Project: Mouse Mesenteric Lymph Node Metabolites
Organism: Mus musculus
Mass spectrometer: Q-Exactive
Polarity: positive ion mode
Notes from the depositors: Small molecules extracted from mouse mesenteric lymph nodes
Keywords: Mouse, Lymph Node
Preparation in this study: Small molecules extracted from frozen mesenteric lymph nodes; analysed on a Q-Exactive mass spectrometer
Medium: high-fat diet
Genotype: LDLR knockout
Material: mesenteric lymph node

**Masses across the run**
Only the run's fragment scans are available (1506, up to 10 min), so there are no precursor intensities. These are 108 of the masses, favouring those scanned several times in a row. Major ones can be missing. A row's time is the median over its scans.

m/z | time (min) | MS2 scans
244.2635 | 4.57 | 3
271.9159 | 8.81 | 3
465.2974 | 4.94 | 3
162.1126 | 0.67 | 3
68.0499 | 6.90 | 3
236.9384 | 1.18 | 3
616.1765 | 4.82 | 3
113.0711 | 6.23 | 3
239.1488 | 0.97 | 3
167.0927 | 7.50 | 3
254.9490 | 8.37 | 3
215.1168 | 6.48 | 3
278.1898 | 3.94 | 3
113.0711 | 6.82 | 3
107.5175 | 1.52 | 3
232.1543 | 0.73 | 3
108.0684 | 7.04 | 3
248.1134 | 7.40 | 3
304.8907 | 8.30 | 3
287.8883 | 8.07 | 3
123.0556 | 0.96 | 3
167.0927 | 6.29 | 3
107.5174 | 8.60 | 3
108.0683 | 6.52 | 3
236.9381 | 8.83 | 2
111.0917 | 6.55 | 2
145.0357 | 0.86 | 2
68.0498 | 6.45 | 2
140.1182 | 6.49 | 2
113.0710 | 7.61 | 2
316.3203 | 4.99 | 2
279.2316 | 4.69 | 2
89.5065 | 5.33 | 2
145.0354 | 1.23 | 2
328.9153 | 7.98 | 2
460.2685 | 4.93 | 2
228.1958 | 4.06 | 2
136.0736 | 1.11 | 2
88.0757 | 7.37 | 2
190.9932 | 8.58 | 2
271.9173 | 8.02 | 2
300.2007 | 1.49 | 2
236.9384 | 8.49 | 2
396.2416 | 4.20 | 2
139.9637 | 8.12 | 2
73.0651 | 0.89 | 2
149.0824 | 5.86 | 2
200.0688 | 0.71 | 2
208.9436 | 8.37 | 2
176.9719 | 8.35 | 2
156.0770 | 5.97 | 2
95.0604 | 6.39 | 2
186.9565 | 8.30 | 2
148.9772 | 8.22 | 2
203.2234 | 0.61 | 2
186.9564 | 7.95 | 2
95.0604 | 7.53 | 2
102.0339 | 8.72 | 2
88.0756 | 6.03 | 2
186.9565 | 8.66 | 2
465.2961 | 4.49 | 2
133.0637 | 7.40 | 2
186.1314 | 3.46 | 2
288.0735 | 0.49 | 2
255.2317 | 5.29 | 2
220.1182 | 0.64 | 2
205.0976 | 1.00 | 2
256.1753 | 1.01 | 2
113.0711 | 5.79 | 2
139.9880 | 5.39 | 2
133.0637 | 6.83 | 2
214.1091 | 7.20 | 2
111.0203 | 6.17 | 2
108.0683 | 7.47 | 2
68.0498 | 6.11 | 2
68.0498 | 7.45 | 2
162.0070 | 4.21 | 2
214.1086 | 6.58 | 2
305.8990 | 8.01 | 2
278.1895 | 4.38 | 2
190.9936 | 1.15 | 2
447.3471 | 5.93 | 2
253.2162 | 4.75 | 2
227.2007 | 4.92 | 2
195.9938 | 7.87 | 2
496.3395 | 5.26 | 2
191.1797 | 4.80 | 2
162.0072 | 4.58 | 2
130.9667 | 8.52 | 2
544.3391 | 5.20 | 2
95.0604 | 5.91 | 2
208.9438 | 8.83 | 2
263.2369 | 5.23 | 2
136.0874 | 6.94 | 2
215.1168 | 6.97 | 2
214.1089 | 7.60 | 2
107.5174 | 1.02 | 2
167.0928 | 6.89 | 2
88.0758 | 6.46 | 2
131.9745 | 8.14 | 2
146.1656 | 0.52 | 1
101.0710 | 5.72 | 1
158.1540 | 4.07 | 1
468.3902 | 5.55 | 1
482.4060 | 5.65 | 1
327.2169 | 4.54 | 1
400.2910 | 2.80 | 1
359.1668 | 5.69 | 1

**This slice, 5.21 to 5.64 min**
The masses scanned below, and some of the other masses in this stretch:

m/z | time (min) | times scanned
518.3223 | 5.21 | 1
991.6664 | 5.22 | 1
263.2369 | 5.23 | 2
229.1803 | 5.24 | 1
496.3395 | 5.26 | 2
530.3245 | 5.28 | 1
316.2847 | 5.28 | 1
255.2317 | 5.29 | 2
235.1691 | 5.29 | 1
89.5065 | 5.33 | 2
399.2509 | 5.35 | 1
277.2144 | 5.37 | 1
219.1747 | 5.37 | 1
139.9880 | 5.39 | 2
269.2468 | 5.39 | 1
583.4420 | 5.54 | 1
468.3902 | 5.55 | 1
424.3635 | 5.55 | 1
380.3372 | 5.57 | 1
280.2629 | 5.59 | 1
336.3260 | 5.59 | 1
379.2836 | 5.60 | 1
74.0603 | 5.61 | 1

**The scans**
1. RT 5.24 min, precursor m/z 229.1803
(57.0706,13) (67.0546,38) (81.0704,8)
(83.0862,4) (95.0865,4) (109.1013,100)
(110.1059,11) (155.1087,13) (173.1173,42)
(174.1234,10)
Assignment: Likely formula C13H24O3 ([M+H]+, ion C13H25O3+).
Peaks:
57.0706: C4H9+
67.0546: C5H7+
81.0704: C6H9+
83.0862: C6H11+
95.0865: C7H11+
109.1013: C8H13+
173.1173: C9H17O3+ (loss of C4H8)

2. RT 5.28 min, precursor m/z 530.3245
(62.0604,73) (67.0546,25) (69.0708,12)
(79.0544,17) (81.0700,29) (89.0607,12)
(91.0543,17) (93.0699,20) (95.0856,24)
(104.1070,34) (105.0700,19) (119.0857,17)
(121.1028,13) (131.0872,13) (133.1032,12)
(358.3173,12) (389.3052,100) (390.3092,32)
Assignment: Ion formula C27H49NO7P+; adduct and structure open. Likely class: Glycerophospholipids.
Peaks:
62.0604: C2H8NO+
67.0546: C5H7+
69.0708: C5H9+
79.0544: C6H7+
81.0700: C6H9+
91.0543: C7H7+
93.0699: C7H9+
95.0856: C7H11+
104.1070: C5H14NO+
105.0700: C8H9+
119.0857: C9H11+
389.3052: C25H41O3+

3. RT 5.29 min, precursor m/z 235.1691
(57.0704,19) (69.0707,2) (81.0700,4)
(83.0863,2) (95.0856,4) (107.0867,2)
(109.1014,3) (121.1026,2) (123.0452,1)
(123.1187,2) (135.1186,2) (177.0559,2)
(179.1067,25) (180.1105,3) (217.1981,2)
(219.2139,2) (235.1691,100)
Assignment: Likely formula C15H22O2 ([M+H]+, ion C15H23O2+).
Possible structures for C15H22O2 [M+H]+ (probability):
3,5-Ditert-butyl-4-hydroxybenzaldehyde, CC(C)(C)c1cc(C=O)cc(C(C)(C)C)c1O: 0.22
3,5-Di-tert-butylsalicylaldehyde, CC(C)(C)c1cc(C=O)c(O)c(C(C)(C)C)c1: 0.13
3,5-Di-tert-butylbenzoic acid, CC(C)(C)c1cc(C(=O)O)cc(C(C)(C)C)c1: 0.04
none of these: 0.61
Peaks:
57.0704: C4H9+
69.0707: C5H9+
81.0700: C6H9+
83.0863: C6H11+
95.0856: C7H11+
109.1014: C8H13+
123.0452: C7H7O2+
179.1067: C11H15O2+ (loss of C4H8)
235.1691: precursor

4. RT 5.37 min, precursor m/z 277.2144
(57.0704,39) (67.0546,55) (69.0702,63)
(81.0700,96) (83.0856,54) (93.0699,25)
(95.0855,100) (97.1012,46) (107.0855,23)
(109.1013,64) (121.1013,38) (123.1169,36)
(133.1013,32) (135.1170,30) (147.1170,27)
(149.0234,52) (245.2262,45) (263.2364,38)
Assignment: Ion formula C16H30NaO2+; adduct and structure open. This ion alone may not settle the call.
Peaks:
57.0704: C4H9+
67.0546: C5H7+
69.0702: C5H9+
81.0700: C6H9+
83.0856: C6H11+
93.0699: C7H9+
95.0855: C7H11+
97.1012: C7H13+
107.0855: C8H11+
109.1013: C8H13+
121.1013: C9H13+
123.1169: C9H15+
133.1013: C10H13+
135.1170: C10H15+
147.1170: C11H15+

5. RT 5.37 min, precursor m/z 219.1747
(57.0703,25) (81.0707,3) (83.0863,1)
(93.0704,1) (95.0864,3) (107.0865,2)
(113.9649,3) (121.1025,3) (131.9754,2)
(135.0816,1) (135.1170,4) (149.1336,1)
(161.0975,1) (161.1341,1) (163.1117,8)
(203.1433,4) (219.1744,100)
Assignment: Ion formula C15H23O+; adduct and structure open.
Possible structures (probability):
C=C1C=C(C(C)(C)C)C(=O)C(C(C)(C)C)=C1 as [M+H]+: 0.16
3,5-Di-tert-butyl-4-hydroxybenzyl alcohol, CC(C)(C)c1cc(CO)cc(C(C)(C)C)c1O as [M+H-H2O]+: 0.11
3,5-Di-tert-butylbenzaldehyde, CC(C)(C)c1cc(C=O)cc(C(C)(C)C)c1 as [M+H]+: 0.09
none of these: 0.64
Peaks:
57.0703: C4H9+
81.0707: C6H9+
83.0863: C6H11+
93.0704: C7H9+
95.0864: C7H11+
107.0865: C8H11+
135.0816: C9H11O+ (loss of C6H12)
135.1170: C10H15+ (loss of C5H8O)
149.1336: C11H17+ (loss of C4H6O)
163.1117: C11H15O+ (loss of C4H8)
203.1433: C14H19O+ (loss of CH4)
219.1744: precursor

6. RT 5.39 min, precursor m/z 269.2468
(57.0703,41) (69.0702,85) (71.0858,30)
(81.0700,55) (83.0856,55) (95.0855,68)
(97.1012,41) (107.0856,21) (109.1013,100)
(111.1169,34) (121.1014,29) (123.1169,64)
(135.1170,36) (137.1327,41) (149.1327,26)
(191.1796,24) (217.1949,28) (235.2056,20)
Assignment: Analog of FA 16:1; mass difference +14.0157, +CH2. 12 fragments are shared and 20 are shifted. Formula C17H32O2, [M+H]+. Probably one more CH2 (methylated form or homolog); the site is not known. The link is tentative.
Peaks:
57.0703: C4H9+
69.0702: C5H9+
71.0858: C5H11+
81.0700: C6H9+
83.0856: C6H11+
95.0855: C7H11+
97.1012: C7H13+
107.0856: C8H11+
109.1013: C8H13+
111.1169: C8H15+
121.1014: C9H13+
123.1169: C9H15+
135.1170: C10H15+
137.1327: C10H17+
191.1796: C14H23+

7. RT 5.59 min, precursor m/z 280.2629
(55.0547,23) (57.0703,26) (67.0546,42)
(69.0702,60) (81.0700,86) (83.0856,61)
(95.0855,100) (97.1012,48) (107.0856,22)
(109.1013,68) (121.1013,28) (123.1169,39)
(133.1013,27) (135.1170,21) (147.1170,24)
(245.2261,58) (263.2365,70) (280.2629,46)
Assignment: A weak lead: FA 18:2 amide, C18H33NO, [M+H]+.
Peaks:
55.0547: C4H7+
57.0703: C4H9+
67.0546: C5H7+
69.0702: C5H9+
81.0700: C6H9+
83.0856: C6H11+
95.0855: C7H11+
97.1012: C7H13+
107.0856: C8H11+
109.1013: C8H13+
121.1013: C9H13+
123.1169: C9H15+
133.1013: C10H13+
135.1170: C10H15+
147.1170: C11H15+
245.2261: C18H29+ (loss of H2O + NH3)
263.2365: C18H31O+ (loss of NH3)
280.2629: precursor

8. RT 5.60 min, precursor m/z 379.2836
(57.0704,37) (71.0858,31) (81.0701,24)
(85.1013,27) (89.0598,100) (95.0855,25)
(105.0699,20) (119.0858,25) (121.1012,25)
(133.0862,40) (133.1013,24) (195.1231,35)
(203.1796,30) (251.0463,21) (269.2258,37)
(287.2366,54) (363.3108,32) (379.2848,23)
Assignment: Likely formula C23H38O4 ([M+H]+, ion C23H39O4+).
Peaks:
57.0704: C4H9+
71.0858: C5H11+
81.0701: C6H9+
85.1013: C6H13+
95.0855: C7H11+
105.0699: C8H9+
119.0858: C9H11+
121.1012: C9H13+
133.1013: C10H13+
203.1796: C15H23+
269.2258: C20H29+
287.2366: C20H31O+ (loss of C3H8O3)
379.2848: precursor

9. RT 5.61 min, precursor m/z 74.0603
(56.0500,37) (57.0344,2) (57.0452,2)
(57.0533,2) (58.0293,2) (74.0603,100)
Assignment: Likely formula C3H7NO ([M+H]+, ion C3H8NO+).
Possible structures for C3H7NO [M+H]+ (probability):
Aminoacetone, CC(=O)CN: 0.42
Acetone oxime, CC(C)=NO: 0.06
N-Methylacetamide, CNC(C)=O: 0.03
3-Aminopropanal, NCCC=O: 0.03
none of these: 0.46
Peaks:
56.0500: C3H6N+ (loss of H2O)
57.0344: C3H5O+ (loss of NH3)
58.0293: C2H4NO+ (loss of CH4)
74.0603: precursor

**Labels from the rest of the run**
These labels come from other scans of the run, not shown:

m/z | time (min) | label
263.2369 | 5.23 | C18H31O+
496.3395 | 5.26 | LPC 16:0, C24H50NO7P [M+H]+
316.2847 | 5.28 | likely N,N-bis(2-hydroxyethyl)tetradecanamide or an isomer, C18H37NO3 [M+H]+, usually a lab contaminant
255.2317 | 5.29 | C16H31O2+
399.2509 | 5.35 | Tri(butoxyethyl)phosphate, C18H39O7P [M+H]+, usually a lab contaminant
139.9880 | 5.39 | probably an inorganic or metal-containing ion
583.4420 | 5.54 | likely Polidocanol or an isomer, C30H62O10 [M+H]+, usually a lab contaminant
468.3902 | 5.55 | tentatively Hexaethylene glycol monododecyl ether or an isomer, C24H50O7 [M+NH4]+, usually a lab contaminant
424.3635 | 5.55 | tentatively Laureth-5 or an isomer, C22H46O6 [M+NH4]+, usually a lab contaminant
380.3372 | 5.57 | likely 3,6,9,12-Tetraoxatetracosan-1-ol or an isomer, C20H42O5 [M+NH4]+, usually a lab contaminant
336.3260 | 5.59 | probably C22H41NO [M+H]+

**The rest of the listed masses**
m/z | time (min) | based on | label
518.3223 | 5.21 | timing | probably [M+Na]+ of the molecule that gives 496.3395 (LPC 16:0)
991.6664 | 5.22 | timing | probably [2M+H]+ of the molecule that gives 496.3395 (LPC 16:0)
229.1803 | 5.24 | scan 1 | probably C13H24O3 [M+H]+
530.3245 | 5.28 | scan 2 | C27H49NO7P+
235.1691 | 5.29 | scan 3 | probably C15H22O2 [M+H]+
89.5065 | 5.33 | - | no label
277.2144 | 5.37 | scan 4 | probably C16H30NaO2+
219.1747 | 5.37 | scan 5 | C15H23O+
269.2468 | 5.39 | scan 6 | probably C17H32O2 [M+H]+
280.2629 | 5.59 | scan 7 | tentatively FA 18:2 amide, C18H33NO [M+H]+
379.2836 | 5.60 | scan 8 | probably C23H38O4 [M+H]+
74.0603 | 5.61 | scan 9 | probably C3H7NO [M+H]+

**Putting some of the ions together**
- At 5.26 min, 3 masses probably come from one molecule, LPC 16:0 (C24H50NO7P): 496.3395 [M+H]+, 518.3223 [M+Na]+ and 991.6664 [2M+H]+.